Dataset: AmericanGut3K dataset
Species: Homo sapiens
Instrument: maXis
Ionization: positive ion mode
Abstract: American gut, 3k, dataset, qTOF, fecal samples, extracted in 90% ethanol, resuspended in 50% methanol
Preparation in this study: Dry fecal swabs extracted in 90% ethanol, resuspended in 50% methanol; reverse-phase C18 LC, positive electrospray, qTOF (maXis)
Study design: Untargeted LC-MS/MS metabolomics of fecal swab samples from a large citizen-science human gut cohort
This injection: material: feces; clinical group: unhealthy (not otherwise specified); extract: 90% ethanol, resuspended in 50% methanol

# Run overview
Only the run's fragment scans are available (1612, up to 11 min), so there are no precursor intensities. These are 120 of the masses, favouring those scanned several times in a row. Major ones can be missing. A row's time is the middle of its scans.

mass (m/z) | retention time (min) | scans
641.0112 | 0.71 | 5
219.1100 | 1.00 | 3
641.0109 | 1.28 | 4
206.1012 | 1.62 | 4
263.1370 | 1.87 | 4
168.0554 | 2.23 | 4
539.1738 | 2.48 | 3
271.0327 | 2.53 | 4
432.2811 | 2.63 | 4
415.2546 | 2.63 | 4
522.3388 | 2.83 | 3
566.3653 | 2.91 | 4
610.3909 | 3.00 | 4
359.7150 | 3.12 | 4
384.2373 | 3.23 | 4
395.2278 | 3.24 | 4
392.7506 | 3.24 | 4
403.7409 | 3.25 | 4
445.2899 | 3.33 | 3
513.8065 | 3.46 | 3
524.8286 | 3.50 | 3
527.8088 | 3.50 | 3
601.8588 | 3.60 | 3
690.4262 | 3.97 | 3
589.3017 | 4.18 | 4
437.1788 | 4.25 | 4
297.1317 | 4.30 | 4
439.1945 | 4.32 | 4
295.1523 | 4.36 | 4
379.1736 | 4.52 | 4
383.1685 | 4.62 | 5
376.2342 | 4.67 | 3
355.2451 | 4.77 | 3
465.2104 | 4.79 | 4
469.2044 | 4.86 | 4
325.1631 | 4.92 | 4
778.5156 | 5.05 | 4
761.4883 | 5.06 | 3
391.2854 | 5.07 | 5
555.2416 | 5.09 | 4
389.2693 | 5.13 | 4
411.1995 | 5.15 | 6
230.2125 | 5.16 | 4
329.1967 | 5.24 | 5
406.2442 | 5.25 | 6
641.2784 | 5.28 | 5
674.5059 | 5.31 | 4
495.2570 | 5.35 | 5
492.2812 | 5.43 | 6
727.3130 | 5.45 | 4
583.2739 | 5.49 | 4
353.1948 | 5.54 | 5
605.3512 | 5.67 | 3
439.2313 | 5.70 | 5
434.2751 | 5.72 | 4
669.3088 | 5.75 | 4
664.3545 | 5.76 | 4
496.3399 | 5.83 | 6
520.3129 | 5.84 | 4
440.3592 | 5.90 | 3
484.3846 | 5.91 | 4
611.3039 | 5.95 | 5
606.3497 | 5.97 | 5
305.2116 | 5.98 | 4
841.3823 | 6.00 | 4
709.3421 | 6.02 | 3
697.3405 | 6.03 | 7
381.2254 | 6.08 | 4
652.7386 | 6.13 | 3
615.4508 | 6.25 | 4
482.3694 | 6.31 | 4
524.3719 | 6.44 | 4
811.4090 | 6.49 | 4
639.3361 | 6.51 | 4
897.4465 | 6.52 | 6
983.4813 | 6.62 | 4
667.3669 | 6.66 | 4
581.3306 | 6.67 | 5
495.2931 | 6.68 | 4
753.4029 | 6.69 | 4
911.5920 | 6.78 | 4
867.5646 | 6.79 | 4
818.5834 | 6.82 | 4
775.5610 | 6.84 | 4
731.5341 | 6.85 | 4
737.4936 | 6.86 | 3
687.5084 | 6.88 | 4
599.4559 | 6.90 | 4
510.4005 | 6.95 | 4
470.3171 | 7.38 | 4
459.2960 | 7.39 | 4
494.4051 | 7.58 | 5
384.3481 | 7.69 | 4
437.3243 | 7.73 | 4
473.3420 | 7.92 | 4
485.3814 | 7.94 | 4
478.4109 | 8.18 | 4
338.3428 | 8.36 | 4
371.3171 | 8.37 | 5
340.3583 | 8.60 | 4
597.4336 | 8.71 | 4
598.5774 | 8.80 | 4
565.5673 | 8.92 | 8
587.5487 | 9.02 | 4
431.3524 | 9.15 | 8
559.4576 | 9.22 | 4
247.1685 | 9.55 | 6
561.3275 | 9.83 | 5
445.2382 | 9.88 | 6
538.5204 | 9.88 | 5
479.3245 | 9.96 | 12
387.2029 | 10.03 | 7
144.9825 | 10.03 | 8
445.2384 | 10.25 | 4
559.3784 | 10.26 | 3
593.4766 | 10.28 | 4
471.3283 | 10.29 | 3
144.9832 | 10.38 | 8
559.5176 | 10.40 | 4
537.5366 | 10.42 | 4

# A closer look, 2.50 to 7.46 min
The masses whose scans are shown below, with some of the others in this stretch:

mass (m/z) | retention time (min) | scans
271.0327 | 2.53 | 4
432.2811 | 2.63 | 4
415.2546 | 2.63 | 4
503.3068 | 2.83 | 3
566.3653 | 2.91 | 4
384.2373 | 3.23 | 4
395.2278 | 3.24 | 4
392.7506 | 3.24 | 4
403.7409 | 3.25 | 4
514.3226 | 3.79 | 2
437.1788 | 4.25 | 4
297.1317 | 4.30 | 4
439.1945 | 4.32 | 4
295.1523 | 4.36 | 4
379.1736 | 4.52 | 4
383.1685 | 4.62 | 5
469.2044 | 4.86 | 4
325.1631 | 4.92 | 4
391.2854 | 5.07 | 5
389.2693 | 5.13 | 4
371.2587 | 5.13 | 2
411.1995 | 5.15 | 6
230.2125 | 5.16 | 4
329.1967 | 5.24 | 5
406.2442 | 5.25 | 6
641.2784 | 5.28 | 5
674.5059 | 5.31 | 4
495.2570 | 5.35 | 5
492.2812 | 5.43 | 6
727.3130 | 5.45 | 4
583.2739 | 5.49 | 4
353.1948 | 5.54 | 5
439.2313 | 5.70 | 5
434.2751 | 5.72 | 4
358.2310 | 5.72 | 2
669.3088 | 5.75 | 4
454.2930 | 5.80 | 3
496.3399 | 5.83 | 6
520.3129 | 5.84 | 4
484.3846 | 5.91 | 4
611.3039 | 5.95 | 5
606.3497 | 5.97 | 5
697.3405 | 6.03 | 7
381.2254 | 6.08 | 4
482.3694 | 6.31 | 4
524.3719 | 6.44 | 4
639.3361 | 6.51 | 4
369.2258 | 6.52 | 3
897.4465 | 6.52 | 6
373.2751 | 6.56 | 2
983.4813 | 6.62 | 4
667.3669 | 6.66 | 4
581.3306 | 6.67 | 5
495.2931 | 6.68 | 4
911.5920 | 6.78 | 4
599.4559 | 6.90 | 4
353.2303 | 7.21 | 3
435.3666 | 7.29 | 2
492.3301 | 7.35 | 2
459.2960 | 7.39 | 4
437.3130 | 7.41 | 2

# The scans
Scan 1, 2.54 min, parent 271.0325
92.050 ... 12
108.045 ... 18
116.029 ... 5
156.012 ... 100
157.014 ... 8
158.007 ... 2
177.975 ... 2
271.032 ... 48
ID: [M+H]+ of sulfamethizole (C9H10N4O2S2); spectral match. Cc1nnc(NS(=O)(=O)c2ccc(N)cc2)s1 Stereochemistry is not determined.
Peak formulas, by exact mass: m/z 92.050 C6H6N+ (piece *c1ccc(N)cc1) | m/z 108.045 C6H6NO+ loss of C3H5N3OS2 | m/z 156.012 C6H6NO2S+ (piece *S(=O)(=O)c1ccc(N)cc1) | m/z 271.032 precursor

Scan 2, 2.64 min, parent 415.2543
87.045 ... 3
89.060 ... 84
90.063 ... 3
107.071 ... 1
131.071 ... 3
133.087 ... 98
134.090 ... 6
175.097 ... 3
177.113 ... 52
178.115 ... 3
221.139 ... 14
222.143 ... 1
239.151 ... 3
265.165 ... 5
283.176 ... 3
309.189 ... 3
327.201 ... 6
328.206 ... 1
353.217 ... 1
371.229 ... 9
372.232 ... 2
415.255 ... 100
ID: Neutral formula C18H38O10 ([M+H]+); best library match Nonaethylene glycol, SMILES OCCOCCOCCOCCOCCOCCOCCOCCOCCO.
Peak formulas, by exact mass: m/z 89.060 C4H9O2+ (piece *CCOCCO) | m/z 107.071 C4H11O3+ (piece *OCCOCCO) | m/z 175.097 C8H15O4+ | m/z 221.139 C10H21O5+ (piece *CCOCCOCCOCCOCCO) | m/z 265.165 C12H25O6+ (piece *CCOCCOCCOCCOCCOCCO) | m/z 283.176 C12H27O7+ (piece *OCCOCCOCCOCCOCCOCCO) | m/z 309.189 C14H29O7+ (piece *CCOCCOCCOCCOCCOCCOCCO) | m/z 327.201 C14H31O8+ (piece *OCCOCCOCCOCCOCCOCCOCCO) | m/z 353.217 C16H33O8+ (piece *CCOCCOCCOCCOCCOCCOCCOCCO) | m/z 371.229 C16H35O9+ loss of C2H4O | m/z 415.255 precursor

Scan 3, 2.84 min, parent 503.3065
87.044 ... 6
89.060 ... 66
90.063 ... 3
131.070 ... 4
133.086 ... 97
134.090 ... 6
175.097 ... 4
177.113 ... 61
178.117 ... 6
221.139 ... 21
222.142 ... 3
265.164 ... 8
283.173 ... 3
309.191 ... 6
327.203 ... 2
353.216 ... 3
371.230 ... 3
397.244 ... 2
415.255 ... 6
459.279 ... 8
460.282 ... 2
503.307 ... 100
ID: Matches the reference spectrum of undecaethylene glycol. Formula C22H46O12, ion [M+H]+, structure OCCOCCOCCOCCOCCOCCOCCOCCOCCOCCOCCO. Isomers are not excluded.
Peak formulas, by exact mass: m/z 87.044 C4H7O2+ | m/z 89.060 C4H9O2+ (piece *CCOCCO) | m/z 131.070 C6H11O3+ | m/z 175.097 C8H15O4+ | m/z 221.139 C10H21O5+ (piece *CCOCCOCCOCCOCCO) | m/z 265.164 C12H25O6+ (piece *CCOCCOCCOCCOCCOCCO) | m/z 283.173 C12H27O7+ (piece *OCCOCCOCCOCCOCCOCCO) | m/z 503.307 precursor

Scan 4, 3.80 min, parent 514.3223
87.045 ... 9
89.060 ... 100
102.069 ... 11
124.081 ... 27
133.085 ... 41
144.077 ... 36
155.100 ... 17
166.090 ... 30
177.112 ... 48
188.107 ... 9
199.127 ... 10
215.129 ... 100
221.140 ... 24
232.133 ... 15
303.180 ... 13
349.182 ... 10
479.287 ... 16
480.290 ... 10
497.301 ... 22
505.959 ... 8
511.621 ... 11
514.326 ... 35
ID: Ion formula C23H48NO11+; adduct and structure open.
Peak formulas, by exact mass: m/z 89.060 C4H9O2+ | m/z 177.112 C8H17O4+ | m/z 188.107 C12H14NO+ | m/z 215.129 C14H17NO+• | m/z 221.140 C13H19NO2+• | m/z 232.133 C14H18NO2+ | m/z 514.326 precursor

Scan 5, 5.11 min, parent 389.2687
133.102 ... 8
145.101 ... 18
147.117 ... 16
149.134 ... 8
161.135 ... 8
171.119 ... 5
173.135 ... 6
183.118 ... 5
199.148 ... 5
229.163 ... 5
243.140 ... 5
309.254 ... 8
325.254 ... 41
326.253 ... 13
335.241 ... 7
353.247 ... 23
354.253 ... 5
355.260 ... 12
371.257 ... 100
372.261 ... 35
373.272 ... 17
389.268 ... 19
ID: Ion formula C24H37O4+; adduct and structure open. May be an in-source fragment.
Peak formulas, by exact mass: m/z 145.101 C11H13+ | m/z 147.117 C11H15+ | m/z 199.148 C15H19+ loss of C9H18O4 | m/z 325.254 C23H33O+ loss of CH2O2 + H2O | m/z 353.247 C24H33O2+ loss of 2 H2O | m/z 371.257 C24H35O3+ loss of H2O | m/z 389.268 precursor

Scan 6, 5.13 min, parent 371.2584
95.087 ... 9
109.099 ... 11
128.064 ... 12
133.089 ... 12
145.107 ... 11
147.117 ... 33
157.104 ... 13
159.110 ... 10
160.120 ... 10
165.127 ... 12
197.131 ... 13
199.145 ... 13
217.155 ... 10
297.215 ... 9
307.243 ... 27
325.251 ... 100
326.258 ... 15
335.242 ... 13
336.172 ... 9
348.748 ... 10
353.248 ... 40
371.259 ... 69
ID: Ion formula C24H35O3+; adduct and structure open.
Peak formulas, by exact mass: m/z 147.117 C11H15+ | m/z 165.127 C11H17O+ | m/z 197.131 C15H17+ loss of C9H18O3 | m/z 307.243 C23H31+ loss of CH2O2 + H2O | m/z 325.251 C23H33O+ loss of CH2O2 | m/z 326.258 C23H34O+• | m/z 353.248 C24H33O2+ loss of H2O | m/z 371.259 precursor

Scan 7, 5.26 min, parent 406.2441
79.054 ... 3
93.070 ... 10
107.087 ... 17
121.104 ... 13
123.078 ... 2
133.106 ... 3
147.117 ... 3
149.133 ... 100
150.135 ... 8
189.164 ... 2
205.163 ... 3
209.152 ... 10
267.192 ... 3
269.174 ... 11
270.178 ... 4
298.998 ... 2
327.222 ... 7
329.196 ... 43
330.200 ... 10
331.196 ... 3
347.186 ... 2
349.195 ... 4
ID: Ion C19H36NO8+, likely [M+NH4]+ of C19H32O8; structure open.
Peak formulas, by exact mass: m/z 93.070 C7H9+ | m/z 149.133 C11H17+ | m/z 209.152 C13H21O2+ loss of C6H15NO6 | m/z 269.174 C15H25O4+ loss of C4H11NO4 | m/z 329.196 C17H29O6+ loss of C2H7NO2

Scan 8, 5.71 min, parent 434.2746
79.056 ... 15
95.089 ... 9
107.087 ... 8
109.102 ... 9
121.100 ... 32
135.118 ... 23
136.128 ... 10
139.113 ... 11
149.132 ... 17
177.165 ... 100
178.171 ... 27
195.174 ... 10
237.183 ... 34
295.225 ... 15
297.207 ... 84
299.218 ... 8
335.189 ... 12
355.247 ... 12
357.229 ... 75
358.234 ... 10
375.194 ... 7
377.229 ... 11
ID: Ion formula C21H40NO8+; adduct and structure open. A better scan would help confirm this.

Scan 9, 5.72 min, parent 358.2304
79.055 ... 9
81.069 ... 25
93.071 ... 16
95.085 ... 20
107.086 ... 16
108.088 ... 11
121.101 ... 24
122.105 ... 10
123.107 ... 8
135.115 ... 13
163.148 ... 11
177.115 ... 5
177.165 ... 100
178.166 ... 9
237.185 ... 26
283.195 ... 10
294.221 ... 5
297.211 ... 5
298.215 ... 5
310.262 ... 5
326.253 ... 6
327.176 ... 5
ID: By mass alone: 163.148 C12H19+, 121.101 C9H13+, 95.085 C7H11+, 93.071 C7H9+, 79.055 C6H7+.

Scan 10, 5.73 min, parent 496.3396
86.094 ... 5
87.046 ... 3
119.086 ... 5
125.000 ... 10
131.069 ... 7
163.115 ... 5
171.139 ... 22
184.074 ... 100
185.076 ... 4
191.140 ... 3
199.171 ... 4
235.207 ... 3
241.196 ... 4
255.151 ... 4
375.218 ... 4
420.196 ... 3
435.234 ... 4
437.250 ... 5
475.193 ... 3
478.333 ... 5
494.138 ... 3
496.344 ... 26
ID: Ion formula C24H51NO7P+; adduct and structure open. Likely class: Glycerophospholipids.
Peak formulas, by exact mass: m/z 119.086 C9H11+ | m/z 125.000 C2H6O4P+ | m/z 131.069 C6H11O3+ | m/z 171.139 C10H19O2+ | m/z 496.344 precursor

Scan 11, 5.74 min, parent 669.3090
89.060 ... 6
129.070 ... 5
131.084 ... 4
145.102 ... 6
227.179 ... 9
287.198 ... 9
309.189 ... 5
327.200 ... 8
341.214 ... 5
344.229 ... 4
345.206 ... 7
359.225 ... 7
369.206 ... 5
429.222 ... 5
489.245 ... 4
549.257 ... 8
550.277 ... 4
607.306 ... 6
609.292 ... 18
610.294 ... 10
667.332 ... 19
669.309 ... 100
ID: Best ion formula, uncertain: C31H50NaO14+.
Peak formulas, by exact mass: m/z 89.060 C4H9O2+ | m/z 129.070 C10H9+ | m/z 131.084 C10H11+ | m/z 227.179 C17H23+ | m/z 309.189 C14H29O7+ | m/z 327.200 C14H31O8+ | m/z 345.206 C21H29O4+ | m/z 429.222 C23H34NaO6+ | m/z 489.245 C25H38NaO8+ loss of C6H12O6 | m/z 607.306 C30H48NaO11+ loss of CH2O3 | m/z 609.292 C31H45O12+ | m/z 669.309 precursor

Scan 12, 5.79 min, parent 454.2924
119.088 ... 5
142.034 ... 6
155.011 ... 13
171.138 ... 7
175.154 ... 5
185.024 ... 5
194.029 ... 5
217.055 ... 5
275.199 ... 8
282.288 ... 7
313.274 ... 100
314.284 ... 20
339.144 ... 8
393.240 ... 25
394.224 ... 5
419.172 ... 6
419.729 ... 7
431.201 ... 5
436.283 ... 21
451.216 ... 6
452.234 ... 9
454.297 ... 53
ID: LPE 16:0, C21H44NO7P, [M+H]+; lysophosphatidylethanolamine by its class-specific fragments. The spectrum gives chain length, not branching or attachment site.
Peak formulas, by exact mass: m/z 171.138 C10H19O2+ | m/z 275.199 C18H27O2+ | m/z 313.274 C19H37O3+ loss of C2H8NO4P | m/z 393.240 C19H38O6P+ loss of C2H7NO | m/z 436.283 C21H43NO6P+ loss of H2O | m/z 454.297 precursor

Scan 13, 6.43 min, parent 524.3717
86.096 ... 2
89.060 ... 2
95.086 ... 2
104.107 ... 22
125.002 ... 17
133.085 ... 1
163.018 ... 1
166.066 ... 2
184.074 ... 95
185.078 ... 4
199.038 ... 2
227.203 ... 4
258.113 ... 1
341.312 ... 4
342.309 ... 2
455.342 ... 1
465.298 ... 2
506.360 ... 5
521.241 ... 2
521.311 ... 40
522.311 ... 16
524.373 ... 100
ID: Fragments are those of a lysophosphatidylcholine. Mass fits LPC 18:0, C26H54NO7P, as [M+H]+. The spectrum gives chain length, not branching or attachment site.
Peak formulas, by exact mass: m/z 104.107 C5H14NO+ | m/z 506.360 C26H53NO6P+ loss of H2O | m/z 524.373 precursor

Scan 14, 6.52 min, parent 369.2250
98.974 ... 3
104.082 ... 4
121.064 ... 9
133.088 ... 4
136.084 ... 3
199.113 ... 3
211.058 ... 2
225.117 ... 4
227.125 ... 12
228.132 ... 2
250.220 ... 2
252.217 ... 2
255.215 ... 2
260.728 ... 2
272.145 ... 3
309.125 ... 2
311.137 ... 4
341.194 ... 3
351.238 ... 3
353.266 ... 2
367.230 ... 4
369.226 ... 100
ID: Losses from the precursor: C2H4 to 341.194. By mass alone: 104.082 C3H10N3O+.

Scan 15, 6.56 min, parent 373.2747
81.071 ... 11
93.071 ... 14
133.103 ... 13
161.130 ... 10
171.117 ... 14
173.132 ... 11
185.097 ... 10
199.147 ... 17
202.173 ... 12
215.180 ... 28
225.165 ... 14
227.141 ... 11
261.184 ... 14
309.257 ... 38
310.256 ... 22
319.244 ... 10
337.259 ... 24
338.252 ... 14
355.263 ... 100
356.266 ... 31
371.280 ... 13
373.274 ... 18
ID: Ion formula C24H37O3+; adduct and structure open. Likely class: Steroids and steroid derivatives.
Peak formulas, by exact mass: m/z 81.071 C6H9+ | m/z 171.117 C13H15+ | m/z 173.132 C13H17+ | m/z 185.097 C13H13O+ loss of C11H24O2 | m/z 199.147 C15H19+ loss of C9H18O3 | m/z 215.180 C16H23+ loss of C8H14O3 | m/z 227.141 C16H19O+ loss of C8H18O2 | m/z 261.184 C17H25O2+ loss of C7H12O | m/z 309.257 C23H33+ loss of CH2O2 + H2O | m/z 355.263 C24H35O2+ loss of H2O | m/z 373.274 precursor

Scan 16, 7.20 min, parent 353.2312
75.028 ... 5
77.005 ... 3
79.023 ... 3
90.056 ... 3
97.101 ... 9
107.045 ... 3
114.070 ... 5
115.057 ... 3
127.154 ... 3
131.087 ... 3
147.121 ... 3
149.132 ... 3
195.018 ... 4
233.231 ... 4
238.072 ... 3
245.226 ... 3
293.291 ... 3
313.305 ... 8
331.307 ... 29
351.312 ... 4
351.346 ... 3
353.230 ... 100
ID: Best ion formula, uncertain: C18H34NaO5+. This ion alone may not settle the call.

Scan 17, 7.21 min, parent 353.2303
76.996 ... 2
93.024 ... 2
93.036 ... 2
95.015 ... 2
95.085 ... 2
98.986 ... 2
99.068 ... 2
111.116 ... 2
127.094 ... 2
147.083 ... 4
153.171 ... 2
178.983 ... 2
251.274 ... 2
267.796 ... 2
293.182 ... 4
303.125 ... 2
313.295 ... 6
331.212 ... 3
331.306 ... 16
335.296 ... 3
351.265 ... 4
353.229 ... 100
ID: Best ion formula, uncertain: C18H34NaO5+. This ion alone may not settle the call.

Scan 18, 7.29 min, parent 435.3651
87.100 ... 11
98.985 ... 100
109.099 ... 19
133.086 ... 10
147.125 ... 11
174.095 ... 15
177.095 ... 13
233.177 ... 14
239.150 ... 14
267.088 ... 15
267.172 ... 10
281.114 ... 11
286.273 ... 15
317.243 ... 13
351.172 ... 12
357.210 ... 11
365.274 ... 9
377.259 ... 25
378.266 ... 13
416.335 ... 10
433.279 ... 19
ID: Best ion formula, uncertain: C24H51O6+. A better scan would help confirm this. Some main peaks are unassigned, so the spectrum may be mixed.

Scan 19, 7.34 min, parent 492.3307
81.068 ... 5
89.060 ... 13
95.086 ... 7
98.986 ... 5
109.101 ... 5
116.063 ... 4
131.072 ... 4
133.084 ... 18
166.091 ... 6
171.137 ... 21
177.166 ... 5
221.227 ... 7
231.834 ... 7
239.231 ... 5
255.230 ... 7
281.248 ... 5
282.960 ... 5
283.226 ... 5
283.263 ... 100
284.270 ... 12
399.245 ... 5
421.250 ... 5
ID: Best ion formula, uncertain: C28H46NO6+. A better scan would help confirm this.
Peak formulas, by exact mass: m/z 95.086 C7H11+ | m/z 109.101 C8H13+ | m/z 171.137 C10H19O2+ | m/z 255.230 C16H31O2+ | m/z 281.248 C18H33O2+ | m/z 283.226 C17H31O3+ | m/z 283.263 C18H35O2+

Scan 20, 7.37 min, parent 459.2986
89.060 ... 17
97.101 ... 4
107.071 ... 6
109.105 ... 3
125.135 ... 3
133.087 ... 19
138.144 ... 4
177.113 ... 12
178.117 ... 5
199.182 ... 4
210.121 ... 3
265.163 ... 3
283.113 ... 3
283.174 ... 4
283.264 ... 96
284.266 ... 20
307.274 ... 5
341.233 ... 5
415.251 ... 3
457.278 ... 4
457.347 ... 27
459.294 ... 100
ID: Losses from the precursor: C6H8O6 to 283.264. By mass alone: 107.071 C4H11O3+, 89.060 C4H9O2+.

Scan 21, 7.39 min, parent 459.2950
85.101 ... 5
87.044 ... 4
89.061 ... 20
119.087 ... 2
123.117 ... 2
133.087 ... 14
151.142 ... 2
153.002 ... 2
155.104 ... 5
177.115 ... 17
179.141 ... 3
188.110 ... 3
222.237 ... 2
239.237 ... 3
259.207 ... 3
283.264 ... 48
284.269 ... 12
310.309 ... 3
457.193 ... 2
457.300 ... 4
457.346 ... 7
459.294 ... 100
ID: Best ion formula, uncertain: C24H43O8+. A better scan would help confirm this.
Peak formulas, by exact mass: m/z 85.101 C6H13+ | m/z 87.044 C4H7O2+ | m/z 123.117 C9H15+ | m/z 239.237 C16H31O+ | m/z 283.264 C18H35O2+ loss of C6H8O6 | m/z 459.294 precursor

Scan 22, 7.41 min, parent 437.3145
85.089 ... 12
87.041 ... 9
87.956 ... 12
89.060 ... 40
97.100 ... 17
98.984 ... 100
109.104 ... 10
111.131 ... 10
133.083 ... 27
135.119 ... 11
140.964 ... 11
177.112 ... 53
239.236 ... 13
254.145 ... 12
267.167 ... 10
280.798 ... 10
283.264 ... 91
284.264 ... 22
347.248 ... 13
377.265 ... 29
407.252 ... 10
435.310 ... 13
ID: By mass alone: 97.100 C7H13+, 89.060 C4H9O2+.

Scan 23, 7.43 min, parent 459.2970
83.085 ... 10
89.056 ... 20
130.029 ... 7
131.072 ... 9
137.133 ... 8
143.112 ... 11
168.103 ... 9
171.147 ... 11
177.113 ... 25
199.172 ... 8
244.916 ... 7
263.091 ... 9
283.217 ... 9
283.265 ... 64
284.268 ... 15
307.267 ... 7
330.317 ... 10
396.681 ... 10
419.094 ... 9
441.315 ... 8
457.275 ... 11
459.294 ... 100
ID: Best ion formula, uncertain: C24H43O8+. A better scan would help confirm this.

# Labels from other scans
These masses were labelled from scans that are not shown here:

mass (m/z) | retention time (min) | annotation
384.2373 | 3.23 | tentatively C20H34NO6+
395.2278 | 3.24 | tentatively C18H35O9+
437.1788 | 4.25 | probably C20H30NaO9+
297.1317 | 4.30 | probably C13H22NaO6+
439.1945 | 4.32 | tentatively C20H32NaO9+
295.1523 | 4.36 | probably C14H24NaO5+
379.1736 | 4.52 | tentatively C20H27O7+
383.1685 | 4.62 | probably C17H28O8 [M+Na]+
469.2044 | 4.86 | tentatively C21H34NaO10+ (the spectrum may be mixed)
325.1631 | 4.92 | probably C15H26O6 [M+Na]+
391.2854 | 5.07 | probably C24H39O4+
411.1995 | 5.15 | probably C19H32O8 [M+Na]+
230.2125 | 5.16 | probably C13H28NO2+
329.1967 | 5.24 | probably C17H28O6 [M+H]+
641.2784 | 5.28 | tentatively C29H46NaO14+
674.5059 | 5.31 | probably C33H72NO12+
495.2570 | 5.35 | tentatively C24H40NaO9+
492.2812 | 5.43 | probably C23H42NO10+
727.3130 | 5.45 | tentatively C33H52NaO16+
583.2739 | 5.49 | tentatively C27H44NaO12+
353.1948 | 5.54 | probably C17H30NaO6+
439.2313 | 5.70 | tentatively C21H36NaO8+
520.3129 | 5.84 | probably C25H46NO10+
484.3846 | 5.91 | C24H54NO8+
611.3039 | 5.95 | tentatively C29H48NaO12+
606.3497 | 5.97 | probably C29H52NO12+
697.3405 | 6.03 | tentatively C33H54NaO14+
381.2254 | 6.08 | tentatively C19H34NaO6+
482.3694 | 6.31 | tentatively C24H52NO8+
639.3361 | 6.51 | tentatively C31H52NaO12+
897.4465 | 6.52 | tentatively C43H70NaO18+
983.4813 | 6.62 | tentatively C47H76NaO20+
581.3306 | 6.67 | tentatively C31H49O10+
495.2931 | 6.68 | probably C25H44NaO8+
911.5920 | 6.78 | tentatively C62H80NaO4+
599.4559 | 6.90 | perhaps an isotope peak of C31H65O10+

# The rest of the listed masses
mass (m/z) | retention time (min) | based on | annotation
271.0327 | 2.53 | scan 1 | putatively sulfamethizole, C9H10N4O2S2 [M+H]+, often an added standard
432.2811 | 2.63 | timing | probably [M+NH4]+ of the molecule that gives 415.2546 (putatively Nonaethylene glycol), usually a lab contaminant
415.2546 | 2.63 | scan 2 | putatively Nonaethylene glycol, C18H38O10 [M+H]+, usually a lab contaminant
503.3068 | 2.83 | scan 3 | putatively undecaethylene glycol, C22H46O12 [M+H]+, usually a lab contaminant
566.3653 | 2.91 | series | probably an ethoxylated polymer, in a series with steps of C2H4O
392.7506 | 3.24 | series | probably an ethoxylated polymer, in a series with steps of C2H4O
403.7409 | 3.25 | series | probably an ethoxylated polymer, in a series with steps of C2H4O
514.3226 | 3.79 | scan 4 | C23H48NO11+
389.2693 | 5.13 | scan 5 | C24H37O4+
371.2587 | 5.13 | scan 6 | C24H35O3+
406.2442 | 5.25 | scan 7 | probably C19H32O8 [M+NH4]+
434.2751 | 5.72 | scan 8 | probably C21H40NO8+
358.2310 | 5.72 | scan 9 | not assigned
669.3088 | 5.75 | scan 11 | tentatively C31H50NaO14+
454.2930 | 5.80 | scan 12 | LPE 16:0, C21H44NO7P [M+H]+
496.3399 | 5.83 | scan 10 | C24H51NO7P+
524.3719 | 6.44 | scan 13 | LPC 18:0, C26H54NO7P [M+H]+
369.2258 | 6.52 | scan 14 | not assigned
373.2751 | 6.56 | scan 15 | C24H37O3+
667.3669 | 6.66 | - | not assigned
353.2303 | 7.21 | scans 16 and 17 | tentatively C18H34NaO5+
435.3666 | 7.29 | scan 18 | tentatively C24H51O6+ (the spectrum may be mixed)
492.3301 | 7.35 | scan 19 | tentatively C28H46NO6+
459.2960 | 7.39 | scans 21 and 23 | tentatively C24H43O8+
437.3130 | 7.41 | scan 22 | not assigned

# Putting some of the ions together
- At 2.63 min, 2 masses probably come from one molecule, putatively Nonaethylene glycol (C18H38O10), usually a lab contaminant: 415.2546 [M+H]+ and 432.2811 [M+NH4]+.